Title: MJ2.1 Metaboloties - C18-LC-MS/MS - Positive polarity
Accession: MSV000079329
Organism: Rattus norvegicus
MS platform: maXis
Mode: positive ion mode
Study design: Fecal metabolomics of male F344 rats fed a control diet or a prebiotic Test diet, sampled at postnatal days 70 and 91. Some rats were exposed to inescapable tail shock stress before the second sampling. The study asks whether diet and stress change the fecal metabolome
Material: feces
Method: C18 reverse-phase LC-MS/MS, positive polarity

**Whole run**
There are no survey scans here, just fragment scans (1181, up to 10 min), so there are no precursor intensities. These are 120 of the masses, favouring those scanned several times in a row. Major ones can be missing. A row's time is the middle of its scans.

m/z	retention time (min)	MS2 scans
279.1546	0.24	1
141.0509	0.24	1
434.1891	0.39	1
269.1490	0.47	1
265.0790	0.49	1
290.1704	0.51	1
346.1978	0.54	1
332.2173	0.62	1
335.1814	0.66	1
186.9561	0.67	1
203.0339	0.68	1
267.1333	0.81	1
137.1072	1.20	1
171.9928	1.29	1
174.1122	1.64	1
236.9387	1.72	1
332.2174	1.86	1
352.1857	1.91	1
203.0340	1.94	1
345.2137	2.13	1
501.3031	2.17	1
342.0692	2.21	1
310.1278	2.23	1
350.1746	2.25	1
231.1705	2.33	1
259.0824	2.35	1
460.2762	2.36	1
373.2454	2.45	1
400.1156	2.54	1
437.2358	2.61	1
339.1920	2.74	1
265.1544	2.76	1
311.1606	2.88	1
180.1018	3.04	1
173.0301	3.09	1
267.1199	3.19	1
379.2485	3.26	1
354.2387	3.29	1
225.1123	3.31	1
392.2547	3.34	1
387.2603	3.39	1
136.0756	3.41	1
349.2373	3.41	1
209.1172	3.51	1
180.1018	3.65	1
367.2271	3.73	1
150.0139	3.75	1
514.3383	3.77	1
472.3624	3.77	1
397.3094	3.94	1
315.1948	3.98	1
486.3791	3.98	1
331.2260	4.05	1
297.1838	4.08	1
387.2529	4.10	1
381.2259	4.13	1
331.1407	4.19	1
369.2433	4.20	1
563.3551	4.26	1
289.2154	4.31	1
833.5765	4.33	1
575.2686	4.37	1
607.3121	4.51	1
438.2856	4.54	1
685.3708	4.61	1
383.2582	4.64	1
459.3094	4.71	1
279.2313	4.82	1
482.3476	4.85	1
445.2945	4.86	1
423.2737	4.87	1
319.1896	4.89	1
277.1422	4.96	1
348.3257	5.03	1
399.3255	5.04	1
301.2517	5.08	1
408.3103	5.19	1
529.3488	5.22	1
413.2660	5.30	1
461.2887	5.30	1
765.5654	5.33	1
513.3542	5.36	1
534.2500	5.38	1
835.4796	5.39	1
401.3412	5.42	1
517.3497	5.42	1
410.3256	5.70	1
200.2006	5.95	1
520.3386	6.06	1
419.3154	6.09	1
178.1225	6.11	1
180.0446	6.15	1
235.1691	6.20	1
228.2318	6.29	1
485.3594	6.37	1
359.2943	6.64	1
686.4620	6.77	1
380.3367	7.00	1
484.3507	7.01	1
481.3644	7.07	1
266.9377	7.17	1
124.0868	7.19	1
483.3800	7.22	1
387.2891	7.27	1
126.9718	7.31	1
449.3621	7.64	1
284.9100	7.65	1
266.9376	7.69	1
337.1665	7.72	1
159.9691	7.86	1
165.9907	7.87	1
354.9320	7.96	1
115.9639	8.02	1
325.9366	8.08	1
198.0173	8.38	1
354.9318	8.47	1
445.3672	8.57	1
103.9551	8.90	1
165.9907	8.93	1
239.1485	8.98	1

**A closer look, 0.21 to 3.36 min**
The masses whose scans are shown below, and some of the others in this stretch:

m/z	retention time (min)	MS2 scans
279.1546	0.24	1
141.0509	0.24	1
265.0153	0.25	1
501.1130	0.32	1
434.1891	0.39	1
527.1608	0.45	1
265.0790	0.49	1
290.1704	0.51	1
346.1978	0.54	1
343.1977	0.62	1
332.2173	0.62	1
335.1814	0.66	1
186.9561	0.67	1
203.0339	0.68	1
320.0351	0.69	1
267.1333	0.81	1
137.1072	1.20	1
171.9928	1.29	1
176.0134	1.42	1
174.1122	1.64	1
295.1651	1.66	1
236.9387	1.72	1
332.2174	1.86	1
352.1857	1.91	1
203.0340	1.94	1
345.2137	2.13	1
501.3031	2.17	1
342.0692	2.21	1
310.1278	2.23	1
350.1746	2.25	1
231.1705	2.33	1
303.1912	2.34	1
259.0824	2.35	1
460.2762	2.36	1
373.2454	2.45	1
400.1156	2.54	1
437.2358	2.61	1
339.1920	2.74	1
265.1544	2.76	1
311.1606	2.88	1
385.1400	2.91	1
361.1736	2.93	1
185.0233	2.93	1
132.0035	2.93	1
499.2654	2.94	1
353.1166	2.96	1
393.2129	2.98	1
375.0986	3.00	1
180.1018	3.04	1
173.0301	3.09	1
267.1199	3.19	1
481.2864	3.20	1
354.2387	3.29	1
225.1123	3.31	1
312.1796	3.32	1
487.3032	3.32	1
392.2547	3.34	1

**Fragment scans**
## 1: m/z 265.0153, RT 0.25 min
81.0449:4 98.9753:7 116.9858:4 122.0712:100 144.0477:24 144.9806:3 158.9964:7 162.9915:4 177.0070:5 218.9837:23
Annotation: Ranked ion formulas (unconfirmed): C6H10N4O4PS+ 0.11. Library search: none.

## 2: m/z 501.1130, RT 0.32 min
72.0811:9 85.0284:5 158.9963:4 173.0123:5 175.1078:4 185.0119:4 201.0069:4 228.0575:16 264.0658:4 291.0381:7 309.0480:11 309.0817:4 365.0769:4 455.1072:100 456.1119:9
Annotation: Reads as metal adduct ion. Estimated probability 0.56.

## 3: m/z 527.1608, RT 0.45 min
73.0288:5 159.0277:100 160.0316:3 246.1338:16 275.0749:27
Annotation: Ion formula probably C20H24N8NaO8+. Estimated probability 0.75.
Peaks: m/z 275.0749 C10H12N4NaO4+; m/z 246.1338 C11H20NO5+; m/z 159.0277 C5H4N4NaO+; m/z 73.0288 C3H5O2+

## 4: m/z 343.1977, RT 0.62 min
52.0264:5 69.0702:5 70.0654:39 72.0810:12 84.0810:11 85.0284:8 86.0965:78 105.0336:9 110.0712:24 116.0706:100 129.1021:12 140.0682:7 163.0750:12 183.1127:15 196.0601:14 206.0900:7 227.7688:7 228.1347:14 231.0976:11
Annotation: Ion formula probably C15H27N4O5+. Another ion of the same compound would help confirm this. Estimated probability 0.70.
Peaks: m/z 231.0976 C9H15N2O5+; m/z 228.1347 C10H18N3O3+; m/z 196.0601 C9H10NO4+; m/z 183.1127 C9H15N2O2+; m/z 163.0750 C10H11O2+; m/z 129.1021 C6H13N2O+; m/z 116.0706 C5H10NO2+; m/z 110.0712 C5H8N3+; m/z 105.0336 C7H5O+; m/z 86.0965 C5H12N+; m/z 85.0284 C4H5O2+; m/z 84.0810 C5H10N+; m/z 72.0810 C4H10N+; m/z 70.0654 C4H8N+; m/z 69.0702 C5H9+

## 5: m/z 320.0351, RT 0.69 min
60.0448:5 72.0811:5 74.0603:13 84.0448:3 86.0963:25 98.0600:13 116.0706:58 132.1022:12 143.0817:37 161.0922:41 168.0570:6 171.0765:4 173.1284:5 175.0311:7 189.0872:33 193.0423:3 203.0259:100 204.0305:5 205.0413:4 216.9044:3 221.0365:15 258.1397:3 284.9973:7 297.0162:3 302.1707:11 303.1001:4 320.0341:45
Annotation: Small ions: 116.0706 C5H10NO2+, 98.0600 C5H8NO+, 86.0963 C5H12N+, 74.0603 C3H8NO+, 60.0448 C2H6NO+. Formula: undetermined. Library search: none.

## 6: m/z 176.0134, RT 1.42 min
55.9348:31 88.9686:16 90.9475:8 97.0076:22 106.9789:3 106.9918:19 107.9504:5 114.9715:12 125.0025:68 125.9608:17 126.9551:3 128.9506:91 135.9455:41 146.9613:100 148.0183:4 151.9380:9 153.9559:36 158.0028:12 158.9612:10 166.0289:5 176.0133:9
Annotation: Reads as inorganic or metal-containing ion. A better scan would help confirm this. Estimated probability 0.78.

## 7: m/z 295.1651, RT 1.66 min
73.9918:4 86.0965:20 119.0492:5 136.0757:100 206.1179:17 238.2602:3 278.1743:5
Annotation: Likely H-Tyr-Ile-OH, CCC(C)C(NC(=O)C(N)Cc1ccc(O)cc1)C(=O)O or a close isomer (C15H22N2O4, [M+H]+). Estimated probability 0.89.
Structure candidates for C15H22N2O4 [M+H]+, most likely first: 8% H-Tyr-Ile-OH, CCC(C)C(NC(=O)C(N)Cc1ccc(O)cc1)C(=O)O; 8% H-Tyr-Leu-OH, CC(C)CC(NC(=O)C(N)Cc1ccc(O)cc1)C(=O)O; 84% not listed
Peaks: m/z 206.1179 C12H16NO2+ (C3H7NO2 lost); m/z 136.0757 C8H10NO+; m/z 119.0492 C8H7O+; m/z 86.0965 C5H12N+

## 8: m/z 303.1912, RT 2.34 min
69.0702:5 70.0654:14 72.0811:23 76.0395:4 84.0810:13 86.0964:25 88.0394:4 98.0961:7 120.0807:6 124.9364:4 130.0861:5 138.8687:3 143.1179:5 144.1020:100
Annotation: Likely formula C14H26N2O5 ([M+H]+, ion C14H27N2O5+). Estimated probability 0.94. Class: Carboxylic acids and derivatives.
Peaks: m/z 144.1020 C7H14NO2+; m/z 143.1179 C7H15N2O+; m/z 130.0861 C6H12NO2+; m/z 120.0807 C8H10N+; m/z 98.0961 C6H12N+; m/z 86.0964 C5H12N+; m/z 84.0810 C5H10N+; m/z 76.0395 C2H6NO2+; m/z 72.0811 C4H10N+; m/z 70.0654 C4H8N+; m/z 69.0702 C5H9+

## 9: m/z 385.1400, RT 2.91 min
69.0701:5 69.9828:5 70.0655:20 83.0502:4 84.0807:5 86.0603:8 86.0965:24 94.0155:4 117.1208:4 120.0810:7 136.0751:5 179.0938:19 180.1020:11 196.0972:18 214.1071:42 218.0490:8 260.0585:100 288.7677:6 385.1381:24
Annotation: Small ions: 120.0810 C8H10N+, 86.0965 C5H12N+, 86.0603 C4H8NO+, 84.0807 C5H10N+, 70.0655 C4H8N+, 69.0701 C5H9+. Ranked ion formulas (unconfirmed): C15H26N2NaO6S+ 0.21. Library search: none.

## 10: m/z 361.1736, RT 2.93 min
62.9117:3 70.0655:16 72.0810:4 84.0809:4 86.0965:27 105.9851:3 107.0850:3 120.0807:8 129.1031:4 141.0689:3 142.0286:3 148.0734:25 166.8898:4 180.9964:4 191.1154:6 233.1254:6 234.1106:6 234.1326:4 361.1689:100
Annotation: Small ions: 120.0807 C8H10N+, 107.0850 C8H11+, 86.0965 C5H12N+, 84.0809 C5H10N+, 72.0810 C4H10N+, 70.0655 C4H8N+. Formula: undetermined. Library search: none.

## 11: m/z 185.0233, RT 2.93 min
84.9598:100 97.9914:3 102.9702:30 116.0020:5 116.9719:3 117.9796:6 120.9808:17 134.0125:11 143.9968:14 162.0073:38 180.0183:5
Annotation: Probably not a sample metabolite as such: calcium adduct ion, CaC5H9N2O3+. Estimated probability 0.93.

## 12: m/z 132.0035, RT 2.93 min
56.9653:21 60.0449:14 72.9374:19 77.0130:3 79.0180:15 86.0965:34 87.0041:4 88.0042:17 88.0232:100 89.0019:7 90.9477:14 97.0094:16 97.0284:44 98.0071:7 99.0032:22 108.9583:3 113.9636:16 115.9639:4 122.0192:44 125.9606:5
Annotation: Formula: undetermined. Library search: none.

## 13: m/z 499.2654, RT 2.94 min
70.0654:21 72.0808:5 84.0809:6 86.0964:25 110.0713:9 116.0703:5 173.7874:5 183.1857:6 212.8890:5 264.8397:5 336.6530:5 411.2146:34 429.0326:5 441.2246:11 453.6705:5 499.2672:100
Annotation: Small ions: 116.0703 C5H10NO2+, 110.0713 C5H8N3+, 86.0964 C5H12N+, 84.0809 C5H10N+, 72.0808 C4H10N+, 70.0654 C4H8N+. Formula: undetermined. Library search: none.

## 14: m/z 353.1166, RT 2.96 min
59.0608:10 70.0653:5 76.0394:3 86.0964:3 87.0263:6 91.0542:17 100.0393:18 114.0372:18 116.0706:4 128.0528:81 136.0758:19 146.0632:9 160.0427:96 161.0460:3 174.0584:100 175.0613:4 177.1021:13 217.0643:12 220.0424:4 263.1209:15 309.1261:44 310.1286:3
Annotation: Tentatively Benzylpenicilloic acid, CC1(C)SC(C(NC(=O)Cc2ccccc2)C(=O)O)NC1C(=O)O (C16H20N2O5S, [M+H]+). Estimated probability 0.70.
Structure candidates for C16H20N2O5S [M+H]+, most likely first: 70% Benzylpenicilloic acid, CC1(C)SC(C(NC(=O)Cc2ccccc2)C(=O)O)NC1C(=O)O; 7% CC1(C)C(C(=O)O)N2C(=O)C(NC(=O)Cc3ccccc3)C2[SH]1O; 23% not listed
Peaks: m/z 309.1261 C15H21N2O3S+ (CO2 lost); m/z 263.1209 C14H19N2OS+ (C2H2O4 lost); m/z 217.0643 C8H13N2O3S+; m/z 177.1021 C10H13N2O+; m/z 174.0584 C7H12NO2S+; m/z 160.0427 C6H10NO2S+; m/z 146.0632 C6H12NOS+; m/z 136.0758 C8H10NO+; m/z 128.0528 C6H10NS+; m/z 116.0706 C5H10NO2+; m/z 114.0372 C5H8NS+; m/z 100.0393 C4H6NO2+; m/z 91.0542 C7H7+; m/z 87.0263 C4H7S+; m/z 70.0653 C4H8N+; m/z 59.0608 C2H7N2+

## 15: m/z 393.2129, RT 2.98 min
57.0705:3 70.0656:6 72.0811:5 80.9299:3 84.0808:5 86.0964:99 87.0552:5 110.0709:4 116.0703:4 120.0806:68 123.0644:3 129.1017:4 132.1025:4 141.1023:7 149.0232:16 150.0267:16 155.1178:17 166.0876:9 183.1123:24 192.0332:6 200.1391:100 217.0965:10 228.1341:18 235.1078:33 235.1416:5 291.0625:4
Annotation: [M+H]+ of C19H28N4O5; a weak lead is Asn-Ile-Phe, CCC(C)C(NC(=O)C(N)CC(N)=O)C(=O)NC(Cc1ccccc1)C(=O)O or something close to it. Estimated probability 0.52.
Structure candidates for C19H28N4O5 [M+H]+, most likely first: 9% Asn-Ile-Phe, CCC(C)C(NC(=O)C(N)CC(N)=O)C(=O)NC(Cc1ccccc1)C(=O)O; 8% Asn-Leu-Phe, CC(C)CC(NC(=O)C(N)CC(N)=O)C(=O)NC(Cc1ccccc1)C(=O)O; 83% not listed
Peaks: m/z 235.1078 C12H15N2O3+; m/z 228.1341 C10H18N3O3+; m/z 217.0965 C12H13N2O2+; m/z 200.1391 C9H18N3O2+; m/z 183.1123 C9H15N2O2+; m/z 155.1178 C8H15N2O+; m/z 149.0232 C8H5O3+; m/z 141.1023 C7H13N2O+; m/z 132.1025 C6H14NO2+; m/z 129.1017 C6H13N2O+; m/z 120.0806 C8H10N+; m/z 110.0709 C5H8N3+; m/z 87.0552 C3H7N2O+; m/z 86.0964 C5H12N+; m/z 84.0808 C5H10N+; m/z 72.0811 C4H10N+; m/z 70.0656 C4H8N+

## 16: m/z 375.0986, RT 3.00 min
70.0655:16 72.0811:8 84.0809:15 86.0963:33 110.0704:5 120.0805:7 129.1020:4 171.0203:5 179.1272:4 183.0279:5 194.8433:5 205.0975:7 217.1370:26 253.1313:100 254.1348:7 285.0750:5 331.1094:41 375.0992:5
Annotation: Elutes with scan 14, and together they fit one molecule, C16H20N2O5S, as [M+H]+ there and [M+Na]+ here. From this scan alone: Losses from the precursor: CO2 to 331.1094. Small ions: 120.0805 C8H10N+, 86.0963 C5H12N+, 84.0809 C5H10N+, 72.0811 C4H10N+, 70.0655 C4H8N+. Formula: undetermined. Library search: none.

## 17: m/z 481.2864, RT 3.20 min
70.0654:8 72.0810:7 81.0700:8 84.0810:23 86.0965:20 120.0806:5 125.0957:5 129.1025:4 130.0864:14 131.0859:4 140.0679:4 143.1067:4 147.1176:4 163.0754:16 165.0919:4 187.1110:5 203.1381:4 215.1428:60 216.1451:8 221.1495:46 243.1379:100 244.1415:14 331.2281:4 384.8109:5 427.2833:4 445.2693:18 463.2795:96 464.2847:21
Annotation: Small ions: 130.0864 C6H12NO2+, 86.0965 C5H12N+, 84.0810 C5H10N+, 81.0700 C6H9+, 72.0810 C4H10N+, 70.0654 C4H8N+. Ranked ion formulas (unconfirmed): C23H42N2NaO7+ 0.41. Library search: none.

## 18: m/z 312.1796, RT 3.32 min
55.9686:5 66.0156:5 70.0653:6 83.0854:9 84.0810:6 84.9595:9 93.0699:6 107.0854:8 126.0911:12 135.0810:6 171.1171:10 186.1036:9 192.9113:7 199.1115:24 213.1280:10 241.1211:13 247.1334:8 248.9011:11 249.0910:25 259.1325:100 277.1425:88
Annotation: Ion formula probably C16H26NO5+. Estimated probability 0.54.
Peaks: m/z 277.1425 C16H21O4+ (H2O + NH3 lost); m/z 259.1325 C16H19O3+ (2 H2O + NH3 lost); m/z 247.1334 C15H19O3+; m/z 213.1280 C15H17O+; m/z 199.1115 C14H15O+; m/z 171.1171 C13H15+; m/z 135.0810 C9H11O+; m/z 107.0854 C8H11+; m/z 93.0699 C7H9+; m/z 83.0854 C6H11+

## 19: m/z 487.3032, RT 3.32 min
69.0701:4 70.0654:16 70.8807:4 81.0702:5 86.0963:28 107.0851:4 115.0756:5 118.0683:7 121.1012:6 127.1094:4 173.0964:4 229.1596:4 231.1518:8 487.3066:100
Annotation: Small ions: 121.1012 C9H13+, 115.0756 C6H11O2+, 107.0851 C8H11+, 86.0963 C5H12N+, 81.0702 C6H9+, 70.0654 C4H8N+, 69.0701 C5H9+. Formula: undetermined. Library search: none.

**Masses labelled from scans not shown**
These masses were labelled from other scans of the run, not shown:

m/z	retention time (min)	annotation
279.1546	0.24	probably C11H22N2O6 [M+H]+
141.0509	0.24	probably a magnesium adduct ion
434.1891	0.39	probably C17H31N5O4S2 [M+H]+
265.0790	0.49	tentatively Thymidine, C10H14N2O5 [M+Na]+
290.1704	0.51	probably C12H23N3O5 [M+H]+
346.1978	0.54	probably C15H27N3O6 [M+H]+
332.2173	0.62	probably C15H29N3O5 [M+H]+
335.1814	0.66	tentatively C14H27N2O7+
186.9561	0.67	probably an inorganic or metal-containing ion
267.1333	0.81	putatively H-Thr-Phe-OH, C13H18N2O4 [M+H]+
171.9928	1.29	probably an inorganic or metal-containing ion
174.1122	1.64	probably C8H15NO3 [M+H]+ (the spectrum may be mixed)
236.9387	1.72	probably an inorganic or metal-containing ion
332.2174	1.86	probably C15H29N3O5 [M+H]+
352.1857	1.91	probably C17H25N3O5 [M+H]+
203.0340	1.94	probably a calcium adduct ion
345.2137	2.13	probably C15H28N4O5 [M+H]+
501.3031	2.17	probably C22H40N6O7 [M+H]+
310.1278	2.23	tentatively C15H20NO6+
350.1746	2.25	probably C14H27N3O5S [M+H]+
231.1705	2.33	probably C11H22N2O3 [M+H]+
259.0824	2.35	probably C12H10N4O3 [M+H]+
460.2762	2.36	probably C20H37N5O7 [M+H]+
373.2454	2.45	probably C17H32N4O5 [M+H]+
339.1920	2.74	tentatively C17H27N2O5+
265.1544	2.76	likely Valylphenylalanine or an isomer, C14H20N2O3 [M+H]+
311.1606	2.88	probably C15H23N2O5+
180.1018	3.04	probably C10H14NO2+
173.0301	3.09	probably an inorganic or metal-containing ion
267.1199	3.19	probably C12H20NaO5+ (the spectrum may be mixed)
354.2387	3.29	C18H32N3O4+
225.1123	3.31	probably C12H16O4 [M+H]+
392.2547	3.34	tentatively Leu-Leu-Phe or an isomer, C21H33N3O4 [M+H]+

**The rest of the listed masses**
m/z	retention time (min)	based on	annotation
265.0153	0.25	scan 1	not assigned
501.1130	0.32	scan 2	probably a metal adduct ion
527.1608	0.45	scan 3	tentatively C20H24N8NaO8+
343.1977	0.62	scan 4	tentatively C15H27N4O5+
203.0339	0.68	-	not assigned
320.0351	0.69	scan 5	not assigned
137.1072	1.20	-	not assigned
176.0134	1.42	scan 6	probably an inorganic or metal-containing ion
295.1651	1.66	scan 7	likely H-Tyr-Ile-OH or an isomer, C15H22N2O4 [M+H]+
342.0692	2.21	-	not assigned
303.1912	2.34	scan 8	probably C14H26N2O5 [M+H]+
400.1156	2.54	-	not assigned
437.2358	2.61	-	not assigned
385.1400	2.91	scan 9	not assigned
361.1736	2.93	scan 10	not assigned
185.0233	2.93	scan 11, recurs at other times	probably a calcium adduct ion (perhaps background, or a peak's tail)
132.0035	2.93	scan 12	not assigned
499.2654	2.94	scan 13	not assigned
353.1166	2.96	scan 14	tentatively Benzylpenicilloic acid, C16H20N2O5S [M+H]+
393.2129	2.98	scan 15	tentatively Asn-Ile-Phe or an isomer, C19H28N4O5 [M+H]+
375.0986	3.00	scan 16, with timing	probably [M+Na]+ of the molecule that gives 353.1166 (tentatively Benzylpenicilloic acid)
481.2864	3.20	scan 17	not assigned
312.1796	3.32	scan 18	tentatively C16H26NO5+
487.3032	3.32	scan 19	not assigned

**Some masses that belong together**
- At 2.96 min, 2 masses probably come from one molecule, tentatively Benzylpenicilloic acid (C16H20N2O5S): 353.1166 [M+H]+ and 375.0986 [M+Na]+.